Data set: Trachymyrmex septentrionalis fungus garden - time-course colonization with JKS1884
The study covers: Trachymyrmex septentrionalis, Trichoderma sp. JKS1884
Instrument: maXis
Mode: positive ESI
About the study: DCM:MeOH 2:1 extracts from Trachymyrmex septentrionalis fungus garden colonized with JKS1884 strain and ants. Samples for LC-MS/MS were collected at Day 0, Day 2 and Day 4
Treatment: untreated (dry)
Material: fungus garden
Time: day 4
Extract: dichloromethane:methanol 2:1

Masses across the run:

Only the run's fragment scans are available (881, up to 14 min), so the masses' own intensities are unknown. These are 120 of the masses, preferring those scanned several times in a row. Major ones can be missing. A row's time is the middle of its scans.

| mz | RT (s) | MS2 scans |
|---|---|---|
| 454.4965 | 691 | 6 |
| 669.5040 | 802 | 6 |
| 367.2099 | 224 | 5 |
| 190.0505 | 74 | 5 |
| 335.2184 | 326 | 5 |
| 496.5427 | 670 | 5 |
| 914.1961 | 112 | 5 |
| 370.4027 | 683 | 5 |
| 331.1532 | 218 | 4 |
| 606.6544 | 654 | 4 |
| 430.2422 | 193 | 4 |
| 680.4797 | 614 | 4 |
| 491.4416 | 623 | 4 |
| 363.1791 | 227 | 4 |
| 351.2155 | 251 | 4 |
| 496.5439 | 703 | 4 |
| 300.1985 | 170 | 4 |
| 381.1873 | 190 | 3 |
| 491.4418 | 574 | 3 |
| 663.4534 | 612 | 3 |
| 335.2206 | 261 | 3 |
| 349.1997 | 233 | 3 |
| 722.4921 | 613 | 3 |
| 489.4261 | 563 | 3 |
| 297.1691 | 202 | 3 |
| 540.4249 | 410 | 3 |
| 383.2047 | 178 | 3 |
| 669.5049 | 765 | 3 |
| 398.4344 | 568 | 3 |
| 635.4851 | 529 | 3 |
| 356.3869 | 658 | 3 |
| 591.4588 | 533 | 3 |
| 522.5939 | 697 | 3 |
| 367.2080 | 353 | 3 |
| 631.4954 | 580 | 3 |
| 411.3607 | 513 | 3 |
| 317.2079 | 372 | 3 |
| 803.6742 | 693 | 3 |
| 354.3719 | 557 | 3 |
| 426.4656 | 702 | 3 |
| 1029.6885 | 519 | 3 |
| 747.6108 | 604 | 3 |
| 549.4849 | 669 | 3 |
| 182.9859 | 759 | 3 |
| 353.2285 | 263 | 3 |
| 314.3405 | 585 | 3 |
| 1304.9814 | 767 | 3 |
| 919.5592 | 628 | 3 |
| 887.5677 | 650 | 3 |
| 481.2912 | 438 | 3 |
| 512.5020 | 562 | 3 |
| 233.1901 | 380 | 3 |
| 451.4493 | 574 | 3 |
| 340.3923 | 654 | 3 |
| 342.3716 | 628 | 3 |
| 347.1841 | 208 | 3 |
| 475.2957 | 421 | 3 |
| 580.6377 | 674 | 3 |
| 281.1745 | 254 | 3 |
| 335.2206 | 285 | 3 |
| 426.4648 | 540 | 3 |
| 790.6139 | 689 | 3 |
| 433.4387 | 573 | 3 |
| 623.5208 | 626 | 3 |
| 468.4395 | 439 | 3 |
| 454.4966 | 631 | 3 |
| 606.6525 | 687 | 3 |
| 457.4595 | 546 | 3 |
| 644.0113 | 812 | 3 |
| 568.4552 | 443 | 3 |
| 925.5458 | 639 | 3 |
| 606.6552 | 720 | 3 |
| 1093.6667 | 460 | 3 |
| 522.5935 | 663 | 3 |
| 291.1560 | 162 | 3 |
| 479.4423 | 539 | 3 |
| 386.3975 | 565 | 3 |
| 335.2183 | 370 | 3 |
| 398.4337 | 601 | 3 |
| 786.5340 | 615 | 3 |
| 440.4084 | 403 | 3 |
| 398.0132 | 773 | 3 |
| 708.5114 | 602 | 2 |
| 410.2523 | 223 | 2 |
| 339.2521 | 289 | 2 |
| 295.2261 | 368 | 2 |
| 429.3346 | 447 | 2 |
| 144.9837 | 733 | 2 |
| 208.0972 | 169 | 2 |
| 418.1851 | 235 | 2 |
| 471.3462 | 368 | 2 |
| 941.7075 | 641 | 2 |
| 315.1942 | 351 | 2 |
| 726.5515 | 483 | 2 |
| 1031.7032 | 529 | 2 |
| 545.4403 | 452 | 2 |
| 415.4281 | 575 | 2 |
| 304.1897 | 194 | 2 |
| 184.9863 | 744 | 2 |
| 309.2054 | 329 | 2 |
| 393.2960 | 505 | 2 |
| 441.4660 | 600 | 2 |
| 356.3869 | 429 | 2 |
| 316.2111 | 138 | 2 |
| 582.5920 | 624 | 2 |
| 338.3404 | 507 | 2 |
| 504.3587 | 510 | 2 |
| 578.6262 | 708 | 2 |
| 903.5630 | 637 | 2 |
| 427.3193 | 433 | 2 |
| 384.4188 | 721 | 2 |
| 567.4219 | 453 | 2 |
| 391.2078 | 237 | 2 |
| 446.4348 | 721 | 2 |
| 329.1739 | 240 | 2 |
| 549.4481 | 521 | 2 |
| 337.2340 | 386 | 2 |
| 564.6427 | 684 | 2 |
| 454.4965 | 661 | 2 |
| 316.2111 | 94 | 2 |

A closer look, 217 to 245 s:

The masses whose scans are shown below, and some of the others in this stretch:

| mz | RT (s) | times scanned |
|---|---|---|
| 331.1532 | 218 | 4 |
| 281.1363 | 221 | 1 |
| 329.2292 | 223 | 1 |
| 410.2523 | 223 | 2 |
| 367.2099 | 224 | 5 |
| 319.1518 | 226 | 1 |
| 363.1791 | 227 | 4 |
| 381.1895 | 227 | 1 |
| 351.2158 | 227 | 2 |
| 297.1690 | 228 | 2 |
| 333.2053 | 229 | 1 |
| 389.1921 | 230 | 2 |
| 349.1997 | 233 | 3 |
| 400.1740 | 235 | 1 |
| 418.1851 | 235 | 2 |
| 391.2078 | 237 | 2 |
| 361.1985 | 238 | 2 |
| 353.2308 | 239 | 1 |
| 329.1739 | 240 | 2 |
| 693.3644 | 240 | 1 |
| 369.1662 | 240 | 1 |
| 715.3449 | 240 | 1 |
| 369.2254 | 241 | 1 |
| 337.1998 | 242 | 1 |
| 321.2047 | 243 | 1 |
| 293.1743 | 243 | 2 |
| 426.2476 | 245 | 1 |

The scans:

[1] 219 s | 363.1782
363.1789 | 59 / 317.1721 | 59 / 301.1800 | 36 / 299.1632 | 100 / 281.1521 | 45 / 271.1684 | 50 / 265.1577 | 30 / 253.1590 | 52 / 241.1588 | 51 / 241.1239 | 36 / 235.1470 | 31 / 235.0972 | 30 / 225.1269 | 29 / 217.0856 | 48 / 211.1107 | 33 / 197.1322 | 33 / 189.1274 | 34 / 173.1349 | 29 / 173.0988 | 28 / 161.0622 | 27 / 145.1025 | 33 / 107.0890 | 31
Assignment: Losses from the precursor: CH2O2 + H2O to 299.1632. Small ions: 145.1025 C11H13+. No formula scored well. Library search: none.

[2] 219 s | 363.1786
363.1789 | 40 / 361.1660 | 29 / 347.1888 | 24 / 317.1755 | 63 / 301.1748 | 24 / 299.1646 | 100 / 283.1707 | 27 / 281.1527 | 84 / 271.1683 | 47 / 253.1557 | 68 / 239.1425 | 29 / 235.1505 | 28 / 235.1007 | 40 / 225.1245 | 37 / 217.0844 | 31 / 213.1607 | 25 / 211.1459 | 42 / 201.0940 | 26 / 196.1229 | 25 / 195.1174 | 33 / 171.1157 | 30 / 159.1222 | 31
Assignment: Likely formula C20H26O6 ([M+H]+, ion C20H27O6+).

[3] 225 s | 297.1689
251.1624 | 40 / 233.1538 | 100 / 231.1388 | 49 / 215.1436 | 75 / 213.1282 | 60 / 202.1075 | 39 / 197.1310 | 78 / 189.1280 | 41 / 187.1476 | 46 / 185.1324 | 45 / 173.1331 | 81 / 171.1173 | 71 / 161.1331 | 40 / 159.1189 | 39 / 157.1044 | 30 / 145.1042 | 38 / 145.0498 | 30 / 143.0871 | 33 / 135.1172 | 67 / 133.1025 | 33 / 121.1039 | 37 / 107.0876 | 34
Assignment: Likely formula C16H24O5 ([M+H]+, ion C16H25O5+). This scan alone may not settle the call. Estimated probability 0.72.
Assigned peaks: 233.1538 = C15H21O2+ (loss of CH2O2 + H2O); 231.1388 = C15H19O2+; 215.1436 = C15H19O+; 213.1282 = C15H17O+; 189.1280 = C13H17O+ (loss of C3H8O4); 185.1324 = C14H17+; 173.1331 = C13H17+ (loss of C3H8O5); 171.1173 = C13H15+; 161.1331 = C12H17+ (loss of C4H8O5); 145.0498 = C6H9O4+ (loss of C10H16O); 143.0871 = C11H11+; 135.1172 = C10H15+ (loss of C6H10O5); 133.1025 = C10H13+ (loss of C6H12O5)

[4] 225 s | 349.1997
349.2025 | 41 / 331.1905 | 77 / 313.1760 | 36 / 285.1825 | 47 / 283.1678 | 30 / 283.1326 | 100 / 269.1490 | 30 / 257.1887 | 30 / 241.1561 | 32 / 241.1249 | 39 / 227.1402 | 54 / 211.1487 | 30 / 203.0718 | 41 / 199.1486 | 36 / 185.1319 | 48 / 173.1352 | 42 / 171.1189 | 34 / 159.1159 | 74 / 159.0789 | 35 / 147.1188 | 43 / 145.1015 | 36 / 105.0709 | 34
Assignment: Likely formula C20H28O5 ([M+H]+, ion C20H29O5+).

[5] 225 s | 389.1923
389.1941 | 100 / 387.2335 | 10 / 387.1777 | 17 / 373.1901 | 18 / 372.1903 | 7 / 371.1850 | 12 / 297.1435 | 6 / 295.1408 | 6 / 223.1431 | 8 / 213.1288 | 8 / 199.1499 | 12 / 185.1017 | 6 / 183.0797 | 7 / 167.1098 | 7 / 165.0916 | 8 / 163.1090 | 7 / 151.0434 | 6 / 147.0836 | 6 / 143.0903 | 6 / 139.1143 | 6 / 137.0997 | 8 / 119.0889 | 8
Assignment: Likely formula C20H30O6 ([M+Na]+, ion C20H30NaO6+).

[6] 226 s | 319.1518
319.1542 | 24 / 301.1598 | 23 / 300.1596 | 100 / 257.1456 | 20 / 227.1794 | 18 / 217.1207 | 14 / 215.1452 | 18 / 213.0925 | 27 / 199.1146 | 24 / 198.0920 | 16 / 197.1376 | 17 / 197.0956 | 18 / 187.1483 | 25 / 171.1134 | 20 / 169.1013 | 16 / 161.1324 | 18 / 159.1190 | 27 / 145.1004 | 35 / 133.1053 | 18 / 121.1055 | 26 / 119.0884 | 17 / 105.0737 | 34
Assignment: Comes out with scan 3, and the two masses fit one molecule, C16H24O5, as [M+H]+ there and [M+Na]+ here. So this ion is probably C16H24NaO5+.

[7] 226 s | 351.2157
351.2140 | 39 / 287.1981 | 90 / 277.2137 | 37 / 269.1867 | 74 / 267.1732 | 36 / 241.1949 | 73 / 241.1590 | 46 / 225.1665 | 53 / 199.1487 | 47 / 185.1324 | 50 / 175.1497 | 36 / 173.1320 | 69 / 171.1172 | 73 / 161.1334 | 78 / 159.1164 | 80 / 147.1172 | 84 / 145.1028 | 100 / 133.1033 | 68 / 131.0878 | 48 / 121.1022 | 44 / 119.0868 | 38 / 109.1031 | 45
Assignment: Likely formula C20H30O5 ([M+H]+, ion C20H31O5+).

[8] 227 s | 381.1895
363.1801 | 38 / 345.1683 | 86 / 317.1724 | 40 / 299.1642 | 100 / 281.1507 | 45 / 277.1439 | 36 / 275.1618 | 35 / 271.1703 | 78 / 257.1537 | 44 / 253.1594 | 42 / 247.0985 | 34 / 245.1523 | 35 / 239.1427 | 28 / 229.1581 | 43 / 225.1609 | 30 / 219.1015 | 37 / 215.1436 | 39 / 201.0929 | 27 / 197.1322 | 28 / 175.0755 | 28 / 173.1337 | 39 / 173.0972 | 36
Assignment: Likely formula C20H28O7 ([M+H]+, ion C20H29O7+). Estimated probability 0.95.
Assigned peaks: 363.1801 = C20H27O6+ (loss of H2O); 299.1642 = C19H23O3+; 277.1439 = C16H21O4+ (loss of C4H8O3); 271.1703 = C18H23O2+ (loss of C2H6O5); 257.1537 = C17H21O2+ (loss of C3H8O5); 253.1594 = C18H21O+; 247.0985 = C14H15O4+ (loss of C6H14O3); 239.1427 = C17H19O+; 219.1015 = C13H15O3+ (loss of C7H14O4); 215.1436 = C15H19O+ (loss of C5H10O6); 201.0929 = C13H13O2+ (loss of C7H16O5); 197.1322 = C15H17+ (loss of C5H12O7); 175.0755 = C11H11O2+; 173.1337 = C13H17+; 173.0972 = C12H13O+

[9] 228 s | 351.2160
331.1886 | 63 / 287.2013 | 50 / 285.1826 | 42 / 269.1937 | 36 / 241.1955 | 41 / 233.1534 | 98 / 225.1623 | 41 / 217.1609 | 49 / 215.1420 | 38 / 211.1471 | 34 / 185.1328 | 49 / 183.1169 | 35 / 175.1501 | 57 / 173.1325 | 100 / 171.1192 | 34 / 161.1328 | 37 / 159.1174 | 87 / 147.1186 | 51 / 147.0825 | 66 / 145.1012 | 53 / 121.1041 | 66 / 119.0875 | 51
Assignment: Likely formula C20H30O5 ([M+H]+, ion C20H31O5+). Estimated probability 0.84.
Assigned peaks: 287.2013 = C19H27O2+ (loss of CH2O2 + H2O); 241.1955 = C18H25+ (loss of C2H6O5); 233.1534 = C15H21O2+ (loss of C5H10O3); 217.1609 = C15H21O+ (loss of C5H10O4); 185.1328 = C14H17+ (loss of C6H14O5); 183.1169 = C14H15+; 175.1501 = C13H19+ (loss of C7H12O5); 173.1325 = C13H17+ (loss of C7H14O5); 161.1328 = C12H17+ (loss of C8H14O5); 159.1174 = C12H15+ (loss of C8H16O5); 147.1186 = C11H15+; 145.1012 = C11H13+

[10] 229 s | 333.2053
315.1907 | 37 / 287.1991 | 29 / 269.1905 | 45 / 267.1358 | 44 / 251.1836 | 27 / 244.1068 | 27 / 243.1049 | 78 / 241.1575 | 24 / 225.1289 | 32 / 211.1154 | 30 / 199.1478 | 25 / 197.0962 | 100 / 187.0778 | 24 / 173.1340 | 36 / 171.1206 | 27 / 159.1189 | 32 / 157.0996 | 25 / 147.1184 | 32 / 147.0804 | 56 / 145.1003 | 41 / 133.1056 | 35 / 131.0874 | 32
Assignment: Likely formula C20H28O4 ([M+H]+, ion C20H29O4+).

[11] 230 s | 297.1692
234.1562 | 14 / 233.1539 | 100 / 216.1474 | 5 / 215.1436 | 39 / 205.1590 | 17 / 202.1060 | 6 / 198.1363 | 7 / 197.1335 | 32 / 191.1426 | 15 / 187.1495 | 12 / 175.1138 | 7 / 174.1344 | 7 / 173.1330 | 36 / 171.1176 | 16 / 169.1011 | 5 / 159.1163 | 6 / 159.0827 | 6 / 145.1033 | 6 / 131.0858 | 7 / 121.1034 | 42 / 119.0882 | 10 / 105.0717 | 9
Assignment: Likely formula C16H24O5 ([M+H]+, ion C16H25O5+). Estimated probability 0.87.
Assigned peaks: 233.1539 = C15H21O2+ (loss of CH2O2 + H2O); 215.1436 = C15H19O+; 205.1590 = C14H21O+ (loss of C2H4O4); 197.1335 = C15H17+; 187.1495 = C14H19+ (loss of C2H6O5); 175.1138 = C12H15O+ (loss of C4H10O4); 173.1330 = C13H17+ (loss of C3H8O5); 171.1176 = C13H15+; 169.1011 = C13H13+; 131.0858 = C10H11+ (loss of C6H14O5)

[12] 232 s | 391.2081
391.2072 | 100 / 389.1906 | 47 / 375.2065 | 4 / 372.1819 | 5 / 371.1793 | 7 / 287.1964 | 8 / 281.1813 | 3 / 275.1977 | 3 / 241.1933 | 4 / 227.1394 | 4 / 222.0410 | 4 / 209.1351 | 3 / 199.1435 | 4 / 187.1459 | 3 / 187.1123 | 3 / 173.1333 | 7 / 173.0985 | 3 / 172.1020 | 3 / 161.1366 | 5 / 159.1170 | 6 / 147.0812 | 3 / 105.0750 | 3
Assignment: Small ions: 173.1333 C13H17+, 159.1170 C12H15+. No formula scored well. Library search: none.

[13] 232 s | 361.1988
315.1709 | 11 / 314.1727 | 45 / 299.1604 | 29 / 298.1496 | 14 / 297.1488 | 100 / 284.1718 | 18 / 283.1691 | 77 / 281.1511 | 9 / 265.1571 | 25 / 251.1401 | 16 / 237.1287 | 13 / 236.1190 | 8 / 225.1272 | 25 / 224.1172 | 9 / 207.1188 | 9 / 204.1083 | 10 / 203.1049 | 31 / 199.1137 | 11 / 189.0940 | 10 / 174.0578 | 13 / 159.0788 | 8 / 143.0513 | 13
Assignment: Tentative composition C19H30NaO5+. This scan alone may not settle the call. Estimated probability 0.62.
Assigned peaks: 237.1287 = C17H17O+; 207.1188 = C16H15+; 203.1049 = C11H16NaO2+ (loss of C8H14O3); 159.0788 = C9H12NaO+

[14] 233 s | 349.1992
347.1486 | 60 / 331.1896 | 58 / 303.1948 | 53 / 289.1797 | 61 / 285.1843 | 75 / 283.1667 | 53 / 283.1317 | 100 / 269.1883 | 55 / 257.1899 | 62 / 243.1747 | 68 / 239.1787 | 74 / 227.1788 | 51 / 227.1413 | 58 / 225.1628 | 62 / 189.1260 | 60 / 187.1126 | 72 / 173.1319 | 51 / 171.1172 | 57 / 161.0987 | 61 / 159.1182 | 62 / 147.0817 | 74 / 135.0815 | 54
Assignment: Ion formula C20H29O5+; adduct and structure open. This scan alone may not settle the call.

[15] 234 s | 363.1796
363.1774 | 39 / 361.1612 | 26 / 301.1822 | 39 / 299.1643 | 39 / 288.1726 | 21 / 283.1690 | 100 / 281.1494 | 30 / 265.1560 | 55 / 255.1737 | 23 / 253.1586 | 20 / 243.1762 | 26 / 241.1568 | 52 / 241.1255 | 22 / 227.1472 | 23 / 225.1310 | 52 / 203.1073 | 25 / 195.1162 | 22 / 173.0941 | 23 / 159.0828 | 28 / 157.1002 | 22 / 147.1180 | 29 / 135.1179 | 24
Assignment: Comes out with scan 8, and together they fit one molecule, C20H28O7, as [M+H]+ there and [M+H-H2O]+ here. That would make the ion C20H27O6+.

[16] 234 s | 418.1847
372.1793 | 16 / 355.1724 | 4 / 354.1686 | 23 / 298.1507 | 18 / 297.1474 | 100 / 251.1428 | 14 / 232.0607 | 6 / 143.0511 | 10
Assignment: Tentative composition C22H28NO7+. This scan alone may not settle the call.

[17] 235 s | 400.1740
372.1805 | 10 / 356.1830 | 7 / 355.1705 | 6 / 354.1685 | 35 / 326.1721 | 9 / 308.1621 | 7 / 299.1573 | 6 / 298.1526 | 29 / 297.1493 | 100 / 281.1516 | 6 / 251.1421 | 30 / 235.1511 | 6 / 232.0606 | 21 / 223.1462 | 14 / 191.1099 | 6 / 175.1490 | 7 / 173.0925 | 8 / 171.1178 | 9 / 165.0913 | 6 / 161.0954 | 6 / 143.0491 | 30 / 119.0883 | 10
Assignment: Likely formula C22H25NO6 ([M+H]+, ion C22H26NO6+). This scan alone may not settle the call. Estimated probability 0.75.
Assigned peaks: 372.1805 = C21H26NO5+ (loss of CO); 297.1493 = C19H21O3+ (loss of C3H5NO3); 232.0606 = C12H10NO4+ (loss of C10H16O2); 175.1490 = C13H19+; 171.1178 = C13H15+; 165.0913 = C10H13O2+; 143.0491 = C10H7O+
Chance of each structure for C22H25NO6 [M+H]+: Cc1c(CC(=O)NCC(=O)O)c(=O)oc2cc3c(cc12)CCC1(CCCCC1)O3 (0.12); something else (0.88)

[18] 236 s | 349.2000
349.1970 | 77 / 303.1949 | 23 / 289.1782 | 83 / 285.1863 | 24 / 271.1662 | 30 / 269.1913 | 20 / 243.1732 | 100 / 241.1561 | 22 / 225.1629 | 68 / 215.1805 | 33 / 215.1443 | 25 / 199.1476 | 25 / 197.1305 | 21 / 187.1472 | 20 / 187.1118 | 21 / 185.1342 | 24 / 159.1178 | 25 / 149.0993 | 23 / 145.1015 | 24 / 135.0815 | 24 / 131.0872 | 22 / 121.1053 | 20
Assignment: Losses from the precursor: CH2O2 + H2O to 285.1863. Small ions: 159.1178 C12H15+, 145.1015 C11H13+, 131.0872 C10H11+. No formula scored well. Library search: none.

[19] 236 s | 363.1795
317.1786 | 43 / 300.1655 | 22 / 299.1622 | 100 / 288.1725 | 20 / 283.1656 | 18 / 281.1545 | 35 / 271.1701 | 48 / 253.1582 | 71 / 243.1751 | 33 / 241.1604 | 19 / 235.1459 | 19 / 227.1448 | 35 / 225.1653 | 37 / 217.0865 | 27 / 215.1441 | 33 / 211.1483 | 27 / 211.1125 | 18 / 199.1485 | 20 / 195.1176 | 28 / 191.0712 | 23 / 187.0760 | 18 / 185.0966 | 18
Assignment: Appears at about the same time as scan 8, and together they fit one molecule, C20H28O7, as [M+H]+ there and [M+H-H2O]+ here. The ion is then C20H27O6+.
Assigned peaks: 317.1786 = C19H25O4+ (loss of CH2O2); 288.1725 = C18H24O3+•; 281.1545 = C19H21O2+; 271.1701 = C18H23O2+ (loss of C2H4O4); 243.1751 = C17H23O+ (loss of C3H4O5); 241.1604 = C17H21O+ (loss of C3H6O5); 227.1448 = C16H19O+ (loss of C4H8O5); 225.1653 = C17H21+ (loss of C3H6O6); 217.0865 = C13H13O3+ (loss of C7H14O3); 215.1441 = C15H19O+ (loss of C5H8O5); 211.1483 = C16H19+ (loss of C4H8O6); 211.1125 = C15H15O+ (loss of C5H12O5); 199.1485 = C15H19+ (loss of C5H8O6); 195.1176 = C15H15+ (loss of C5H12O6); 191.0712 = C11H11O3+ (loss of C9H16O3); 187.0760 = C12H11O2+ (loss of C8H16O4); 185.0966 = C13H13O+ (loss of C7H14O5)
Chance of each structure for C20H26O6 [M+H]+: Gibberellin A19, C=C1CC23CC1(O)CCC2C1(C=O)CCCC(C)(C(=O)O)C1C3C(=O)O (0.16); Gibberellin A36, C=C1CC23CC1CCC2C1(C=O)CCC(O)C(C)(C(=O)O)C1C3C(=O)O (0.04); Gibberellin Ga115, C=C1CC23CC1C(O)CC2C1(C=O)CCCC(C)(C(=O)O)C1C3C(=O)O (0.04); something else (0.76)

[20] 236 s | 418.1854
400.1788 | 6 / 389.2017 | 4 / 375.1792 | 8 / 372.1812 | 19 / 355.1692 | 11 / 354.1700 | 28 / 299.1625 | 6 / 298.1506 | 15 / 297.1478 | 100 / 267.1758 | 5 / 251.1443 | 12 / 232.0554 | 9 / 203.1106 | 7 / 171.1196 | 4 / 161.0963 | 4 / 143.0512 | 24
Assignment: Tentative composition C22H28NO7+. This scan alone may not settle the call.

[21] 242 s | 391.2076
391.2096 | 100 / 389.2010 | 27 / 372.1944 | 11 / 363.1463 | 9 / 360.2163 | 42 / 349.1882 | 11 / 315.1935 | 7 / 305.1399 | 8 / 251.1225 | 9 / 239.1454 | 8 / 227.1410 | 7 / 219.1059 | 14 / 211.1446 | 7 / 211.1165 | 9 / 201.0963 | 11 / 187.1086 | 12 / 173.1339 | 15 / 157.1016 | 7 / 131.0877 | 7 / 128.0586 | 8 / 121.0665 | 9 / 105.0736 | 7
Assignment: Tentative composition C20H32NaO6+.

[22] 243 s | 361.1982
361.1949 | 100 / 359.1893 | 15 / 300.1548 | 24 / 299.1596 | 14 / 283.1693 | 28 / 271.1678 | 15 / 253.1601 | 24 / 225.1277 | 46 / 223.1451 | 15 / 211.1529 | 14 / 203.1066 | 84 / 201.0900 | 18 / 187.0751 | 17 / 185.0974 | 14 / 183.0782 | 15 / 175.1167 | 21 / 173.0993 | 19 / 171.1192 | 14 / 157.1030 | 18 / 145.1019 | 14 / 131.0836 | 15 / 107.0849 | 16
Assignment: Small ions: 157.1030 C12H13+, 145.1019 C11H13+. No formula scored well. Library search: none.

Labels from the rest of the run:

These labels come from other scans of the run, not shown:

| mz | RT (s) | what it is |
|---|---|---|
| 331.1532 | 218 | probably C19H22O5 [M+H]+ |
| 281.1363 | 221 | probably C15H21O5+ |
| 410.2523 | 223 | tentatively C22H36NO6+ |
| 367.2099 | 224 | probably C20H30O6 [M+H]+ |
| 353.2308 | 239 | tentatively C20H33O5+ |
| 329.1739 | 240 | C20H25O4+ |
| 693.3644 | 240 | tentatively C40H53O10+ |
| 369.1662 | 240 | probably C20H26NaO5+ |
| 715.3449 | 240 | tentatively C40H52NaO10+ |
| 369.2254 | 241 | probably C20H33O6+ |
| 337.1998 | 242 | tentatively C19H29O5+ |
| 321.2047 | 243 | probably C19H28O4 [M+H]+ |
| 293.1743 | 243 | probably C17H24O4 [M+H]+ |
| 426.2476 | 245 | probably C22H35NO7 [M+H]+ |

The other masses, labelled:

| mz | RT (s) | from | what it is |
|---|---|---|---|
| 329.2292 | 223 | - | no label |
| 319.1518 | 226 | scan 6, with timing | probably [M+Na]+ of the molecule that gives 297.1690 (C16H24O5) |
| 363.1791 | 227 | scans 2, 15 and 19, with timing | probably [M+H-H2O]+ of the molecule that gives 381.1895 (C20H28O7) |
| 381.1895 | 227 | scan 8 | probably C20H28O7 [M+H]+ |
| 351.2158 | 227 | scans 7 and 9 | probably C20H30O5 [M+H]+ |
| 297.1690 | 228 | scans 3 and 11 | probably C16H24O5 [M+H]+ |
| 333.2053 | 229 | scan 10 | probably C20H28O4 [M+H]+ |
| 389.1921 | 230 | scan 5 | probably C20H30O6 [M+Na]+ |
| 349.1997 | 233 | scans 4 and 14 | probably C20H28O5 [M+H]+ |
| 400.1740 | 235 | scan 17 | probably C22H25NO6 [M+H]+ |
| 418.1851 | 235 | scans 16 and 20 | tentatively C22H28NO7+ |
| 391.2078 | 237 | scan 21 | tentatively C20H32NaO6+ |
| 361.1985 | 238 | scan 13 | tentatively C19H30NaO5+ |

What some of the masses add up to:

- At 227 s, 2 masses probably come from one molecule, C20H28O7: 381.1895 [M+H]+ and 363.1791 [M+H-H2O]+.
- At 228 s, 2 masses probably come from one molecule, C16H24O5: 297.1690 [M+H]+ and 319.1518 [M+Na]+.